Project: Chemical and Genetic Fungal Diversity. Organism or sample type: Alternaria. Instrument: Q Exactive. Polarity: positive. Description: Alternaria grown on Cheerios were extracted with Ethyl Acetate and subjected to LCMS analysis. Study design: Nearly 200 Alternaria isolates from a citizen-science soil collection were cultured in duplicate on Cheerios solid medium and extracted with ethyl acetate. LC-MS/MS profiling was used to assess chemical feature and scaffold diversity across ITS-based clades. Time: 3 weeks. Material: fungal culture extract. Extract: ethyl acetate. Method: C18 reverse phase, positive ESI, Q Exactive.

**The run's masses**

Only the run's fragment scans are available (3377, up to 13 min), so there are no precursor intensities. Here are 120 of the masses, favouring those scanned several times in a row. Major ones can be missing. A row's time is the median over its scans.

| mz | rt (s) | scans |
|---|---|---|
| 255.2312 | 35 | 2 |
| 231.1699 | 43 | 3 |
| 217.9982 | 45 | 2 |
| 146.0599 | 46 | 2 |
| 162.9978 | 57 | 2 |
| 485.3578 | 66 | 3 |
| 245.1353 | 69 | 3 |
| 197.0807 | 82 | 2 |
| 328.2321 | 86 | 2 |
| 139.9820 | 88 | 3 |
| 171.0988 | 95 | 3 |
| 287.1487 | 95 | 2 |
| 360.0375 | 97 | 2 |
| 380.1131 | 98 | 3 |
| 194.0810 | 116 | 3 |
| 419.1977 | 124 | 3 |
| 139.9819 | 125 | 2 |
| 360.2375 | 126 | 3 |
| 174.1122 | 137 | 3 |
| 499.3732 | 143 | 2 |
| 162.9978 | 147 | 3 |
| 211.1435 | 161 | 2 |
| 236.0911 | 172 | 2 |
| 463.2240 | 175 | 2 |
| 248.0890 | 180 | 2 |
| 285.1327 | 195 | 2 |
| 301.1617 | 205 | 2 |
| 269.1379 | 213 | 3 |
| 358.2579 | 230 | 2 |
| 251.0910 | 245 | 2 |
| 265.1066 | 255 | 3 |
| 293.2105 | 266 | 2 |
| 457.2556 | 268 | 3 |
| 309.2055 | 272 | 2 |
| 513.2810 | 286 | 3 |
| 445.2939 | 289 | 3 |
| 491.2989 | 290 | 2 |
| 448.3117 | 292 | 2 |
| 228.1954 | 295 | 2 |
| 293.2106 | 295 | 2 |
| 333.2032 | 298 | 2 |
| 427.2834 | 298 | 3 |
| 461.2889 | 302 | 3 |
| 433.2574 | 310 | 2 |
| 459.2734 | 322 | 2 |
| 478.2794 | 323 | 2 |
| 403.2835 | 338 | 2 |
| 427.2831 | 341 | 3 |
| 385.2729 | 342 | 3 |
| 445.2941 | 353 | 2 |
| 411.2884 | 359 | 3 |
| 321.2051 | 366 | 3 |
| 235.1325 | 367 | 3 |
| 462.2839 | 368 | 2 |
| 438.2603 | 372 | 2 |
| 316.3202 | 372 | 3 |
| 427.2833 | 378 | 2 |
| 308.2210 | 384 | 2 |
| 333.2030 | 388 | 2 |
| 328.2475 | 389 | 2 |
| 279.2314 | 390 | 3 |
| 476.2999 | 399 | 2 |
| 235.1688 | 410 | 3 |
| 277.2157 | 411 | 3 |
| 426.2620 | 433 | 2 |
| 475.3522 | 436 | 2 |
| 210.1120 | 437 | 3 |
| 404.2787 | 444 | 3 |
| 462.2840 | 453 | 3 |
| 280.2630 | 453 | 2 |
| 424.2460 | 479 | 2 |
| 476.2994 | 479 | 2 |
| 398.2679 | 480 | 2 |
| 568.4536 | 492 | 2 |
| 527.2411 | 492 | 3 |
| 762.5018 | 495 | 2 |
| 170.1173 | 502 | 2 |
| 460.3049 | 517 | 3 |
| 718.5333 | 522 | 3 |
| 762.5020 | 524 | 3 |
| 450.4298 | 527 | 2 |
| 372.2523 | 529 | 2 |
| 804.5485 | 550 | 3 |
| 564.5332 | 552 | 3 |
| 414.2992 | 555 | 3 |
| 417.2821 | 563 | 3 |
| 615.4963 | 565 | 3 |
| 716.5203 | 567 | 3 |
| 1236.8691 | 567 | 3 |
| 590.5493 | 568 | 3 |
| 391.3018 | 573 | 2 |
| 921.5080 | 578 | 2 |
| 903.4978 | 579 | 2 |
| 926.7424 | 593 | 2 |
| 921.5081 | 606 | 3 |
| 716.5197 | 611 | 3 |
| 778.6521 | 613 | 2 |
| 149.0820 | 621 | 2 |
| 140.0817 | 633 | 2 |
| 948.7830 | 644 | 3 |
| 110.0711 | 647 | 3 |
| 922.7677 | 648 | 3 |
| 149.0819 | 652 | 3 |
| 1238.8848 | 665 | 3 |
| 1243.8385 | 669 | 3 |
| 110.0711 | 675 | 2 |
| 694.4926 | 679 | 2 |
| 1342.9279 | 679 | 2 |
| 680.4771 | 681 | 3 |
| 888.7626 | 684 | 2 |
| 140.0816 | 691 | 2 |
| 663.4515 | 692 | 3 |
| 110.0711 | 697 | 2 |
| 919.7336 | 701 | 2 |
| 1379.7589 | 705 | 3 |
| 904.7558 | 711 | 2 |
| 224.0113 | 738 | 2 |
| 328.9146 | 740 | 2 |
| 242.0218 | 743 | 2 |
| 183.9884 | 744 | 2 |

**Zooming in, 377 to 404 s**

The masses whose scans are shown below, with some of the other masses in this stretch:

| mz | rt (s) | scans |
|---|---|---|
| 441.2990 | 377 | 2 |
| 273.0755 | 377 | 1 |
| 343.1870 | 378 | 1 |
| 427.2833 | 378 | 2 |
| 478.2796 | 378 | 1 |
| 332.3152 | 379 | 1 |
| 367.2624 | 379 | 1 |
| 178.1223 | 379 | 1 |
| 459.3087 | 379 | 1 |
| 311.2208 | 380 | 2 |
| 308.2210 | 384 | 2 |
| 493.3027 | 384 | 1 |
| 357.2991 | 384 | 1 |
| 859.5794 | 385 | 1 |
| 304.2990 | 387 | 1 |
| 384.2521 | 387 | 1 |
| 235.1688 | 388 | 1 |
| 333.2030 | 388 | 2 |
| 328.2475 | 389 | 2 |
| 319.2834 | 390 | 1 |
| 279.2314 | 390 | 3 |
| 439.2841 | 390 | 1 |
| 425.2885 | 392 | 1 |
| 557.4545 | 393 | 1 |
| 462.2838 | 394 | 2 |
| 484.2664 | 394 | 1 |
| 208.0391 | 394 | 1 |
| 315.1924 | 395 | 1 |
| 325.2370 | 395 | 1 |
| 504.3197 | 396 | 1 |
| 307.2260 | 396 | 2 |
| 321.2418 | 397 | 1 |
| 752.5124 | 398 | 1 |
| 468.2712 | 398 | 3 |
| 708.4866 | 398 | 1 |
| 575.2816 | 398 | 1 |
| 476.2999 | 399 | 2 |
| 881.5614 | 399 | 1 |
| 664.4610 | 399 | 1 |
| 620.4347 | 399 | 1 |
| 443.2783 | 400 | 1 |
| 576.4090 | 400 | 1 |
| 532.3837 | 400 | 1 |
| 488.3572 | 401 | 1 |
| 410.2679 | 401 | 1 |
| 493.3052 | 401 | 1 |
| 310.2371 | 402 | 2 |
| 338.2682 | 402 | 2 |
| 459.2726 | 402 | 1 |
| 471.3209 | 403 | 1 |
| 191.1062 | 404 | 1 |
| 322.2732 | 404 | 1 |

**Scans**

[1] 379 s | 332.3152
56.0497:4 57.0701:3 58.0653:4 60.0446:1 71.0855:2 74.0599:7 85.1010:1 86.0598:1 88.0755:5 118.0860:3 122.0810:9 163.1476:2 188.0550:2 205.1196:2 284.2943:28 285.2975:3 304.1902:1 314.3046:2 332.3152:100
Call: Ion formula probably C19H42NO3+.
Assigned peaks:
  56.0497 C3H6N+
  57.0701 C4H9+
  58.0653 C3H8N+
  60.0446 C2H6NO+
  71.0855 C5H11+
  74.0599 C3H8NO+
  85.1010 C6H13+
  86.0598 C4H8NO+
  88.0755 C4H10NO+
  118.0860 C5H12NO2+
  122.0810 C4H12NO3+
  163.1476 C12H19+
  284.2943 C18H38NO+ (loss of CH4O2)
  314.3046 C19H40NO2+ (loss of H2O)
  332.3152 C19H42NO3+ (precursor)

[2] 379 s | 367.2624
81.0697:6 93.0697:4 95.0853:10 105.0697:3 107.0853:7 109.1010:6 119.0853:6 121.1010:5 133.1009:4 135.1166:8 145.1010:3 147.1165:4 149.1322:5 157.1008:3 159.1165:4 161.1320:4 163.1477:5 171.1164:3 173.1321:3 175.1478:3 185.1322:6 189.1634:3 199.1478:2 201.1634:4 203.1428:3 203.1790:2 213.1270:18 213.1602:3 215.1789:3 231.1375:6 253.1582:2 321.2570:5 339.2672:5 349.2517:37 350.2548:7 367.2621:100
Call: Composition C25H35O2+; not identified further.
Assigned peaks:
  81.0697 C6H9+
  93.0697 C7H9+
  95.0853 C7H11+
  105.0697 C8H9+
  107.0853 C8H11+
  109.1010 C8H13+
  119.0853 C9H11+
  133.1009 C10H13+
  135.1166 C10H15+
  145.1010 C11H13+
  147.1165 C11H15+
  149.1322 C11H17+
  157.1008 C12H13+
  159.1165 C12H15+
  161.1320 C12H17+
  163.1477 C12H19+
  171.1164 C13H15+ (loss of C12H20O2)
  173.1321 C13H17+ (loss of C12H18O2)
  175.1478 C13H19+ (loss of C12H16O2)
  185.1322 C14H17+ (loss of C11H18O2)
  189.1634 C14H21+ (loss of C11H14O2)
  199.1478 C15H19+ (loss of C10H16O2)
  201.1634 C15H21+ (loss of C10H14O2)
  203.1428 C14H19O+ (loss of C11H16O)
  203.1790 C15H23+ (loss of C10H12O2)
  213.1270 C15H17O+ (loss of C10H18O)
  215.1789 C16H23+ (loss of C9H12O2)
  231.1375 C15H19O2+ (loss of C10H16)
  253.1582 C18H21O+ (loss of C7H14O)
  321.2570 C24H33+ (loss of CH2O2)
  339.2672 C24H35O+ (loss of CO)
  349.2517 C25H33O+ (loss of H2O)
  367.2621 C25H35O2+ (precursor)

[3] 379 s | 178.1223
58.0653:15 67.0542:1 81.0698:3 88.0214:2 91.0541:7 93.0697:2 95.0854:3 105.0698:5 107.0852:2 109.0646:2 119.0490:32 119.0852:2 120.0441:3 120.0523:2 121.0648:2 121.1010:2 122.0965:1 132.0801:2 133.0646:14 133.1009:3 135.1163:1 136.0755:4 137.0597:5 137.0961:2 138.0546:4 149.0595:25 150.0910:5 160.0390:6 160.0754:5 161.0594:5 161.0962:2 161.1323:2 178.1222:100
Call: Composition C11H16NO+; not identified further.
Ranked candidates for C11H16NO [M]+:
  0.25 (2-formylphenyl)methyl-trimethylazanium, C[N+](C)(C)Cc1ccccc1C=O
  0.04 trimethyl(phenacyl)azanium, C[N+](C)(C)CC(=O)c1ccccc1
  0.03 (3-formylphenyl)methyl-trimethylazanium, C[N+](C)(C)Cc1cccc(C=O)c1
  0.68 other
Assigned peaks:
  58.0653 C3H8N+ (loss of C8H8O)
  67.0542 C5H7+ (loss of C6H9NO)
  81.0698 C6H9+ (loss of C5H7NO)
  91.0541 C7H7+ (loss of C4H9NO)
  93.0697 C7H9+ (loss of C4H7NO)
  95.0854 C7H11+ (loss of C4H5NO)
  105.0698 C8H9+ (loss of C3H7NO)
  107.0852 C8H11+ (loss of C3H5NO)
  109.0646 C7H9O+ (loss of C4H7N)
  119.0490 C8H7O+ (loss of C3H9N)
  119.0852 C9H11+ (loss of C2H5NO)
  120.0441 C7H6NO+ (loss of C4H10)
  121.0648 C8H9O+ (loss of C3H7N)
  122.0965 C8H12N+ (loss of C3H4O)
  132.0801 C9H10N+ (loss of C2H6O)
  133.0646 C9H9O+ (loss of C2H7N)
  133.1009 C10H13+ (loss of CH3NO)
  135.1163 C10H15+ (loss of HNCO)
  136.0755 C8H10NO+ (loss of C3H6)
  137.0961 C9H13O+ (loss of C2H3N)
  150.0910 C9H12NO+ (loss of C2H4)
  161.0962 C11H13O+ (loss of NH3)
  178.1222 C11H16NO+ (precursor)

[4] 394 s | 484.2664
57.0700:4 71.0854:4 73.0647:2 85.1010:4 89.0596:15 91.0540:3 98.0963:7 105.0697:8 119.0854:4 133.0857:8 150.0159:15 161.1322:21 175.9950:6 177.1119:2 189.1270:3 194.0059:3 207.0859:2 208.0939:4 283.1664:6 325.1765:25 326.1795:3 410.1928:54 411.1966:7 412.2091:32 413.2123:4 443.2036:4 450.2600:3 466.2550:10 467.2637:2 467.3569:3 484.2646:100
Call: Precursor loses H2O to 466.2550. Ranked ion formulas (unconfirmed): C21H43NO9P+, score 0.80; C26H39NNaO6+, score 0.13. The first would be C21H42NO9P as [M+H]+. Under C21H43NO9P+: fragments: 466.2550 C21H41NO8P+, 412.2091 C17H35NO8P+, 410.1928 C17H33NO8P+, 325.1765 C14H30O6P+, 283.1664 C12H28O5P+, 207.0859 C8H15O6+, 194.0059 CH9NO8P+, 189.1270 C13H17O+, 177.1119 C8H17O4+, 175.9950 CH7NO7P+, 161.1322 C12H17+, 133.0857 C6H13O3+, 119.0854 C9H11+, 105.0697 C8H9+, 98.0963 C6H12N+, 91.0540 C7H7+, 89.0596 C4H9O2+, 85.1010 C6H13+, 73.0647 C4H9O+, 71.0854 C5H11+, 57.0700 C4H9+. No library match.

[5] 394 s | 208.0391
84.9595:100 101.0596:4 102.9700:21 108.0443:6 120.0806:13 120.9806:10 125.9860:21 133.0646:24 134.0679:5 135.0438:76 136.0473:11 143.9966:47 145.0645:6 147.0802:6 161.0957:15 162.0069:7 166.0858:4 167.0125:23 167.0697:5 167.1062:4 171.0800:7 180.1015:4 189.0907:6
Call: Likely calcium adduct ion: CaC7H10N3O2+. A better scan would help confirm this.

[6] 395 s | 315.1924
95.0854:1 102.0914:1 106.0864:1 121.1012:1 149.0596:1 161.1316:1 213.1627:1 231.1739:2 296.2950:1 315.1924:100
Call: Likely formula C18H28O3 ([M+Na]+, ion C18H28NaO3+). A better scan would help confirm this.
Assigned peaks:
  95.0854 C7H11+
  149.0596 C9H9O2+ (loss of C9H19NaO)
  161.1316 C12H17+ (loss of C6H11NaO3)
  213.1627 C16H21+
  231.1739 C16H23O+ (loss of C2H5NaO2)
  315.1924 C18H28NaO3+ (precursor)

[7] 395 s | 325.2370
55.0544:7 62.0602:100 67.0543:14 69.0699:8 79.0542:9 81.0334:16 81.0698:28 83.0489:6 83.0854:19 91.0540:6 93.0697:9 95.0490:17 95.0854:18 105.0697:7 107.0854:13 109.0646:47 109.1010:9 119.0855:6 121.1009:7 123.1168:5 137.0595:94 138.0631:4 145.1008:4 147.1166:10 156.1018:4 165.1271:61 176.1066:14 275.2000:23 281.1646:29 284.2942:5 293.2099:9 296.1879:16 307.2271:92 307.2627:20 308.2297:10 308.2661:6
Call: Likely formula C19H32O4 ([M+H]+, ion C19H33O4+).
Assigned peaks:
  55.0544 C4H7+
  67.0543 C5H7+
  69.0699 C5H9+
  79.0542 C6H7+
  81.0334 C5H5O+
  81.0698 C6H9+
  83.0489 C5H7O+
  83.0854 C6H11+
  91.0540 C7H7+
  93.0697 C7H9+
  95.0490 C6H7O+
  95.0854 C7H11+
  105.0697 C8H9+
  107.0854 C8H11+
  109.0646 C7H9O+
  109.1010 C8H13+
  119.0855 C9H11+
  123.1168 C9H15+
  137.0595 C8H9O2+ (loss of C11H24O2)
  145.1008 C11H13+
  147.1166 C11H15+ (loss of C8H18O4)
  165.1271 C11H17O+ (loss of C8H16O3)
  275.2000 C18H27O2+
  293.2099 C18H29O3+ (loss of CH4O)
  307.2271 C19H31O3+ (loss of H2O)

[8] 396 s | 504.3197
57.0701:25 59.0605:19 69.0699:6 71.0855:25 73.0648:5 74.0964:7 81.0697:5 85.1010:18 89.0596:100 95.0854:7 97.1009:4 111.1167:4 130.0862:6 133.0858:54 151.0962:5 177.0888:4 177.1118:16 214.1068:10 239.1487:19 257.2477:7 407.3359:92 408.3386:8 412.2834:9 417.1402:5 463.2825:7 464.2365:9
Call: [M+NH4]+ of C22H46O9S; probably C12-alkyl-5-ethoxy-sulfate, CCCCCCCCCCCCOCCOCCOCCOCCOCCOS(=O)(=O)O or a near isomer. Class: Organic sulfuric acids and derivatives.
Assigned peaks:
  57.0701 C4H9+
  69.0699 C5H9+
  71.0855 C5H11+
  73.0648 C4H9O+
  81.0697 C6H9+
  85.1010 C6H13+
  89.0596 C4H9O2+
  95.0854 C7H11+
  97.1009 C7H13+
  111.1167 C8H15+
  133.0858 C6H13O3+
  151.0962 C6H15O4+
  177.1118 C8H17O4+
  214.1068 C10H16NO4+
  239.1487 C10H23O6+
  257.2477 C16H33O2+
  407.3359 C22H47O6+ (loss of H3NO3S)

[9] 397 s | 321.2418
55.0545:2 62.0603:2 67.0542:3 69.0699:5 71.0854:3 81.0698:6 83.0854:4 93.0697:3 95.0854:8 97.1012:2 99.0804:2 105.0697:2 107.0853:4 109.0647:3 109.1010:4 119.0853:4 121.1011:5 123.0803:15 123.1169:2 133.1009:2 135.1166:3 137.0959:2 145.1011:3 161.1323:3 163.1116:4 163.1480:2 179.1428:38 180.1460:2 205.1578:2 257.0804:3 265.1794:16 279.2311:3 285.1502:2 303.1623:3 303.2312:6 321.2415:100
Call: Tentatively the lipid FA 20:4;O (C20H32O3, [M+H]+).
Assigned peaks:
  55.0545 C4H7+
  67.0542 C5H7+
  69.0699 C5H9+
  71.0854 C5H11+
  81.0698 C6H9+
  83.0854 C6H11+
  93.0697 C7H9+
  95.0854 C7H11+
  97.1012 C7H13+
  99.0804 C6H11O+
  105.0697 C8H9+
  107.0853 C8H11+
  109.0647 C7H9O+
  109.1010 C8H13+
  119.0853 C9H11+
  123.0803 C8H11O+ (loss of C12H22O2)
  123.1169 C9H15+ (loss of C11H18O3)
  133.1009 C10H13+ (loss of C10H20O3)
  135.1166 C10H15+ (loss of C10H18O3)
  137.0959 C9H13O+ (loss of C11H20O2)
  145.1011 C11H13+ (loss of C9H20O3)
  161.1323 C12H17+ (loss of C8H16O3)
  163.1116 C11H15O+ (loss of C9H18O2)
  163.1480 C12H19+ (loss of C8H14O3)
  179.1428 C12H19O+ (loss of C8H14O2)
  205.1578 C14H21O+ (loss of C6H12O2)
  265.1794 C16H25O3+ (loss of C4H8)
  279.2311 C18H31O2+ (loss of C2H2O)
  303.2312 C20H31O2+ (loss of H2O)
  321.2415 C20H33O3+ (precursor)

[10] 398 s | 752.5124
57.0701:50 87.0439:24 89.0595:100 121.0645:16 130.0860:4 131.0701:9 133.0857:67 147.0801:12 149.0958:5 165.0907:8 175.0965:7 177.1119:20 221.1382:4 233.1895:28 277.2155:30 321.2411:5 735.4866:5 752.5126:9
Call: Likely CC(C)(C)CC(C)(C)c1ccc(OCCOCCOCCOCCOCCOCCOCCOCCOCCOCCOCCOCCO)cc1 (C38H70O13, [M+NH4]+). Class: Benzene and substituted derivatives.
Ranked candidates for C38H70O13 [M+NH4]+:
  0.75 CC(C)(C)CC(C)(C)c1ccc(OCCOCCOCCOCCOCCOCCOCCOCCOCCOCCOCCOCCO)cc1
  0.04 CCCCCCCCc1ccc(OCCOCCOCCOCCOCCOCCOCCOCCOCCOCCOCCOCCO)cc1
  0.21 other
Assigned peaks:
  57.0701 C4H9+ (*C(C)(C)C)
  87.0439 C4H7O2+
  89.0595 C4H9O2+ (*CCOCCO)
  121.0645 C8H9O+
  131.0701 C6H11O3+
  133.0857 C6H13O3+ (*CCOCCOCCO)
  147.0801 C10H11O+
  149.0958 C10H13O+
  165.0907 C10H13O2+
  175.0965 C8H15O4+
  177.1119 C8H17O4+ (*CCOCCOCCOCCO)
  221.1382 C10H21O5+ (*CCOCCOCCOCCOCCO)
  233.1895 C16H25O+ (*CCOc1ccc(C(C)(C)CC(C)(C)C)cc1)
  277.2155 C18H29O2+ (*CCOCCOc1ccc(C(C)(C)CC(C)(C)C)cc1)
  321.2411 C20H33O3+ (*CCOCCOCCOc1ccc(C(C)(C)CC(C)(C)C)cc1)
  735.4866 C38H71O13+ (loss of NH3)
  752.5126 C38H74NO13+ (precursor)

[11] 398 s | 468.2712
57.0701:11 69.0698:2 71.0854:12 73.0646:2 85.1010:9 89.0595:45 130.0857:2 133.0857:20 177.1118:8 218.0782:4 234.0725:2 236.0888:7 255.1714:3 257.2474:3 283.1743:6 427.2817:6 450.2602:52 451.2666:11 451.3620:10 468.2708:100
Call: Likely formula C26H39NO5 ([M+Na]+, ion C26H39NNaO5+). A better scan would help confirm this.
Assigned peaks:
  57.0701 C4H9+
  69.0698 C5H9+
  71.0854 C5H11+
  73.0646 C4H9O+
  85.1010 C6H13+
  130.0857 C6H12NO2+
  218.0782 C10H13NNaO3+
  234.0725 C10H13NNaO4+
  236.0888 C10H15NNaO4+
  255.1714 C16H24NaO+
  257.2474 C16H33O2+
  450.2602 C26H37NNaO4+ (loss of H2O)
  468.2708 C26H39NNaO5+ (precursor)

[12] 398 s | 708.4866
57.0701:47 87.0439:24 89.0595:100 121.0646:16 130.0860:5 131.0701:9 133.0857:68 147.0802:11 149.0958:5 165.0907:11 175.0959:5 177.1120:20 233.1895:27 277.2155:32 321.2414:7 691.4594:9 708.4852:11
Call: Likely Octoxynol-11, CC(C)(C)CC(C)(C)c1ccc(OCCOCCOCCOCCOCCOCCOCCOCCOCCOCCOCCO)cc1 (C36H66O12, [M+NH4]+). Class: Benzene and substituted derivatives.
Ranked candidates for C36H66O12 [M+NH4]+:
  0.75 Octoxynol-11, CC(C)(C)CC(C)(C)c1ccc(OCCOCCOCCOCCOCCOCCOCCOCCOCCOCCOCCO)cc1
  0.03 CCCCCCCCc1ccc(OCCOCCOCCOCCOCCOCCOCCOCCOCCOCCOCCO)cc1
  0.22 other
Assigned peaks:
  57.0701 C4H9+ (*C(C)(C)C)
  87.0439 C4H7O2+
  89.0595 C4H9O2+ (*CCOCCO)
  121.0646 C8H9O+
  131.0701 C6H11O3+
  133.0857 C6H13O3+ (*CCOCCOCCO)
  147.0802 C10H11O+
  149.0958 C10H13O+
  165.0907 C10H13O2+
  175.0959 C8H15O4+
  177.1120 C8H17O4+ (*CCOCCOCCOCCO)
  233.1895 C16H25O+ (*CCOc1ccc(C(C)(C)CC(C)(C)C)cc1)
  277.2155 C18H29O2+ (*CCOCCOc1ccc(C(C)(C)CC(C)(C)C)cc1)
  321.2414 C20H33O3+ (*CCOCCOCCOc1ccc(C(C)(C)CC(C)(C)C)cc1)
  691.4594 C36H67O12+ (loss of NH3)
  708.4852 C36H70NO12+ (precursor)

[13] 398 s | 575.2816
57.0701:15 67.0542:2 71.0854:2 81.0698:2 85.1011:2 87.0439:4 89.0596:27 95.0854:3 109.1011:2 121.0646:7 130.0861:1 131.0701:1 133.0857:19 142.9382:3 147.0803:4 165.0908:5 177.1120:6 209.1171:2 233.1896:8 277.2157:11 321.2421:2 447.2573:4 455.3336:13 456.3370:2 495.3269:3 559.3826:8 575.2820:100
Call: Fragments with one fitting formula: 165.0908 C10H13O2+, 133.0857 C6H13O3+, 131.0701 C6H11O3+, 121.0646 C8H9O+, 109.1011 C8H13+, 95.0854 C7H11+, 89.0596 C4H9O2+, 87.0439 C4H7O2+, 85.1011 C6H13+, 81.0698 C6H9+, 71.0854 C5H11+, 67.0542 C5H7+, 57.0701 C4H9+. Commonly read as 133.0857 (polyethylene glycol unit), 89.0596 (polyethylene glycol unit), though other structures fit. Ranked ion formulas (unconfirmed): C29H44NaO10+, score 0.20; C26H48KO11+, score 0.11. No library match.

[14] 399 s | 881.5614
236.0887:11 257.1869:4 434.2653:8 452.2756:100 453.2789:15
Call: [2M+Na]+ of C26H39NO4; a weak lead is Antibiotic PF 1052, CCC(C)C1C(=O)C(=C(O)C2C3C(C)CC(C)CC3C=CC2C2(C)OC2C)C(=O)N1C or something close to it. This ion alone may not settle the call.
Assigned peaks:
  236.0887 C10H15NNaO4+
  257.1869 C16H26NaO+
  434.2653 C26H37NNaO3+
  452.2756 C26H39NNaO4+

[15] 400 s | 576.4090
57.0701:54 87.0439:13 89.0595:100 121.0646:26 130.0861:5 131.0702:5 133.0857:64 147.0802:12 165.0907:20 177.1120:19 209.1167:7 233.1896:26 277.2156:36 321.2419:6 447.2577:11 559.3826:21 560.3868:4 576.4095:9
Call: [M+NH4]+ of C30H54O9; best candidate, uncertain: Anapoe-X-114, CC(C)(C)CC(C)(C)c1ccc(OCCOCCOCCOCCOCCOCCOCCOCCO)cc1.
Ranked candidates for C30H54O9 [M+NH4]+:
  0.54 Anapoe-X-114, CC(C)(C)CC(C)(C)c1ccc(OCCOCCOCCOCCOCCOCCOCCOCCO)cc1
  0.11 CCCCCCCCc1ccc(OCCOCCOCCOCCOCCOCCOCCOCCO)cc1
  0.35 other
Assigned peaks:
  57.0701 C4H9+
  87.0439 C4H7O2+
  89.0595 C4H9O2+
  121.0646 C8H9O+
  131.0702 C6H11O3+
  133.0857 C6H13O3+
  147.0802 C10H11O+
  165.0907 C10H13O2+
  177.1120 C8H17O4+
  209.1167 C12H17O3+
  233.1896 C16H25O+
  277.2156 C18H29O2+
  447.2577 C22H39O9+ (loss of C8H19N)
  559.3826 C30H55O9+ (loss of NH3)
  576.4095 C30H58NO9+ (precursor)

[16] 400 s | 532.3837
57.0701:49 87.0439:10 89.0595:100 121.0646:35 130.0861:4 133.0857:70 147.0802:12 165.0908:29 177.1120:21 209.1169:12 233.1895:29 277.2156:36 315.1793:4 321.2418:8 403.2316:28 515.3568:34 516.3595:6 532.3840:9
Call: Likely CC(C)(C)CC(C)(C)c1ccc(OCCOCCOCCOCCOCCOCCOCCO)cc1 (C28H50O8, [M+NH4]+). Class: Benzene and substituted derivatives.
Ranked candidates for C28H50O8 [M+NH4]+:
  0.76 CC(C)(C)CC(C)(C)c1ccc(OCCOCCOCCOCCOCCOCCOCCO)cc1
  0.24 other
Assigned peaks:
  57.0701 C4H9+ (*C(C)(C)C)
  87.0439 C4H7O2+
  121.0646 C8H9O+
  147.0802 C10H11O+
  165.0908 C10H13O2+
  209.1169 C12H17O3+
  233.1895 C16H25O+ (*CCOc1ccc(C(C)(C)CC(C)(C)C)cc1)
  277.2156 C18H29O2+ (*CCOCCOc1ccc(C(C)(C)CC(C)(C)C)cc1)
  315.1793 C16H27O6+
  403.2316 C20H35O8+ (*c1ccc(OCCOCCOCCOCCOCCOCCOCCO)cc1)
  515.3568 C28H51O8+ (loss of NH3)
  532.3840 C28H54NO8+ (precursor)

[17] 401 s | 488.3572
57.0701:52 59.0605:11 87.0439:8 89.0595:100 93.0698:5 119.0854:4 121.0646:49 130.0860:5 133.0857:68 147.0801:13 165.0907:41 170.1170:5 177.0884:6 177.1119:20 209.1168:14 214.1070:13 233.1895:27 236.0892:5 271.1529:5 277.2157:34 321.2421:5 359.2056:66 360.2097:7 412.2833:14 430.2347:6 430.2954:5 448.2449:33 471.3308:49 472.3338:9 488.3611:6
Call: Likely CC(C)(C)CC(C)(C)c1ccc(OCCOCCOCCOCCOCCOCCO)cc1 (C26H46O7, [M+NH4]+).
Ranked candidates for C26H46O7 [M+NH4]+:
  0.77 CC(C)(C)CC(C)(C)c1ccc(OCCOCCOCCOCCOCCOCCO)cc1
  0.23 other
Assigned peaks:
  57.0701 C4H9+ (*C(C)(C)C)
  87.0439 C4H7O2+
  93.0698 C7H9+
  119.0854 C9H11+
  121.0646 C8H9O+
  147.0801 C10H11O+
  165.0907 C10H13O2+
  170.1170 C9H16NO2+
  209.1168 C12H17O3+
  214.1070 C10H16NO4+
  233.1895 C16H25O+ (*CCOc1ccc(C(C)(C)CC(C)(C)C)cc1)
  271.1529 C14H23O5+
  359.2056 C18H31O7+ (*c1ccc(OCCOCCOCCOCCOCCOCCO)cc1)
  471.3308 C26H47O7+ (loss of NH3)
  488.3611 C26H50NO7+ (precursor)

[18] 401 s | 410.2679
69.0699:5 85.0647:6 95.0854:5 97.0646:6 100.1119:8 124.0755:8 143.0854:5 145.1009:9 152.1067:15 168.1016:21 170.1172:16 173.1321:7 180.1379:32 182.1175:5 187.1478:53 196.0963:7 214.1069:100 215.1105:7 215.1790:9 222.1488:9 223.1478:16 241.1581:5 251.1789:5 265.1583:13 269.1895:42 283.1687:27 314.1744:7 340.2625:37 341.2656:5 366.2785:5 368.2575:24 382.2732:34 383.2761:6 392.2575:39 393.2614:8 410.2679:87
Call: Precursor loses H2O to 392.2575, CO to 382.2732, C2H2O to 368.2575. Fragments with one fitting formula: 173.1321 C13H17+, 170.1172 C9H16NO2+, 152.1067 C9H14NO+, 145.1009 C11H13+, 143.0854 C11H11+, 124.0755 C7H10NO+, 100.1119 C6H14N+, 97.0646 C6H9O+, 85.0647 C5H9O+, 69.0699 C5H9+. Formula: undetermined. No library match.

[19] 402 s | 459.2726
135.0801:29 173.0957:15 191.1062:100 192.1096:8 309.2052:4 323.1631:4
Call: Likely CCCCOCCOCC(O)COc1ccc(C(C)(C)c2ccc(OCC3CO3)cc2)cc1 (C27H38O6, [M+H]+).
Ranked candidates for C27H38O6 [M+H]+:
  0.70 CCCCOCCOCC(O)COc1ccc(C(C)(C)c2ccc(OCC3CO3)cc2)cc1
  0.30 other
Assigned peaks:
  135.0801 C9H11O+
  173.0957 C12H13O+
  191.1062 C12H15O2+ (*C(C)(C)c1ccc(OCC2CO2)cc1)
  309.2052 C18H29O4+ (*C(C)(C)c1ccc(OCC(O)COCCOCCCC)cc1)

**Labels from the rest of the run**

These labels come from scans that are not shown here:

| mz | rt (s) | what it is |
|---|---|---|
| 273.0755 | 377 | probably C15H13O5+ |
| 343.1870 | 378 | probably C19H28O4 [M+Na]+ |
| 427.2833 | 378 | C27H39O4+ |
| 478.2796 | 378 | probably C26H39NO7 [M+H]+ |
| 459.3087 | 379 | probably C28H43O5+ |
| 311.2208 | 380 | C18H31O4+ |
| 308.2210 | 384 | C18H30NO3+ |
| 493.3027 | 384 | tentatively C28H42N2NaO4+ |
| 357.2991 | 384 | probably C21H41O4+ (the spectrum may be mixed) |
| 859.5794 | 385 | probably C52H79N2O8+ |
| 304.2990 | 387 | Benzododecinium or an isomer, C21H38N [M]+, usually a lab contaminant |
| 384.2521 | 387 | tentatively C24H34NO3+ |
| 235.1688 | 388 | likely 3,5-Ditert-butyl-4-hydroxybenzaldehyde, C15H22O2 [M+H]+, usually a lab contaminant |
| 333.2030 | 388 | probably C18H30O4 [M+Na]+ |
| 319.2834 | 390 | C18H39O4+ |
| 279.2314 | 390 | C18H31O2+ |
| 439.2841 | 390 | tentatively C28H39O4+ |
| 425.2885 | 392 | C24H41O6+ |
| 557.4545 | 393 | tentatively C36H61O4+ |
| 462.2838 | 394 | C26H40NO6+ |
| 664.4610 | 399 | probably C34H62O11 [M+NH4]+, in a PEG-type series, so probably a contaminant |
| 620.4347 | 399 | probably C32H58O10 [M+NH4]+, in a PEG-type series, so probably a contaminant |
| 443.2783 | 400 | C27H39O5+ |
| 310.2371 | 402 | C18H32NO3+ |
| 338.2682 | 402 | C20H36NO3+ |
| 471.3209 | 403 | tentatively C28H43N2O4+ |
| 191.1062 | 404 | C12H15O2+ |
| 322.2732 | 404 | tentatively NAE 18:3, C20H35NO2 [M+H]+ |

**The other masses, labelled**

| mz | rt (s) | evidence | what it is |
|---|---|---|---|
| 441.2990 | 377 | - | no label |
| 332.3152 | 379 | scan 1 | tentatively C19H42NO3+ |
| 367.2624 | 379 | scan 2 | C25H35O2+ |
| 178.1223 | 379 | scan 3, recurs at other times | C11H16NO+ (perhaps background, or a peak's tail) |
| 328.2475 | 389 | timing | probably [M+NH4]+ of the molecule that gives 333.2030 (C18H30O4) |
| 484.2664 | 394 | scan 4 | no label |
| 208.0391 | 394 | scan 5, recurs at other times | probably a calcium adduct ion (perhaps background, or a peak's tail) |
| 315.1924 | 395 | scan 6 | probably C18H28O3 [M+Na]+ |
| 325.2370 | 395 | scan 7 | probably C19H32O4 [M+H]+ |
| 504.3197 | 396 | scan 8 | likely C12-alkyl-5-ethoxy-sulfate or an isomer, C22H46O9S [M+NH4]+, usually a lab contaminant |
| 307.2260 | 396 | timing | probably [M+H-H2O]+ of the molecule that gives 325.2370 (C19H32O4) |
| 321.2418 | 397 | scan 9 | tentatively FA 20:4;O, C20H32O3 [M+H]+ |
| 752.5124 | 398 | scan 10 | likely CC(C)(C)CC(C)(C)c1ccc(OCCOCCOCCOCCOCCOCCOCCOCCOCCOCCOCCOCCO)cc1, C38H70O13 [M+NH4]+, usually a lab contaminant |
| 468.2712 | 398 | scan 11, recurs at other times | probably C26H39NO5 [M+Na]+ (perhaps background, or a peak's tail) |
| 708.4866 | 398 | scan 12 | likely Octoxynol-11, C36H66O12 [M+NH4]+, usually a lab contaminant |
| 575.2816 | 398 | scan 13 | no label |
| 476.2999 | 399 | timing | probably [M+NH4]+ of the molecule that gives 459.2726 (C27H38O6), usually a lab contaminant |
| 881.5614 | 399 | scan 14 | tentatively Antibiotic PF 1052 or an isomer, C26H39NO4 [2M+Na]+ |
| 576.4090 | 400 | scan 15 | tentatively Anapoe-X-114, C30H54O9 [M+NH4]+, usually a lab contaminant |
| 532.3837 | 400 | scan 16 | likely CC(C)(C)CC(C)(C)c1ccc(OCCOCCOCCOCCOCCOCCOCCO)cc1, C28H50O8 [M+NH4]+, usually a lab contaminant |
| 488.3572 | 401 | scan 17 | likely CC(C)(C)CC(C)(C)c1ccc(OCCOCCOCCOCCOCCOCCO)cc1, C26H46O7 [M+NH4]+, usually a lab contaminant |
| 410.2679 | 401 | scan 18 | no label |
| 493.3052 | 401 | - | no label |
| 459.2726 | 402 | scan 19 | likely CCCCOCCOCC(O)COc1ccc(C(C)(C)c2ccc(OCC3CO3)cc2)cc1, C27H38O6 [M+H]+, usually a lab contaminant |

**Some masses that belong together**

- At 388 s, 2 masses probably come from one molecule, C18H30O4: 333.2030 [M+Na]+ and 328.2475 [M+NH4]+.
- At 395 s, 2 masses probably come from one molecule, C19H32O4: 325.2370 [M+H]+ and 307.2260 [M+H-H2O]+.
- At 402 s, 2 masses probably come from one molecule, likely CCCCOCCOCC(O)COc1ccc(C(C)(C)c2ccc(OCC3CO3)cc2)cc1 (C27H38O6), usually a lab contaminant: 459.2726 [M+H]+ and 476.2999 [M+NH4]+.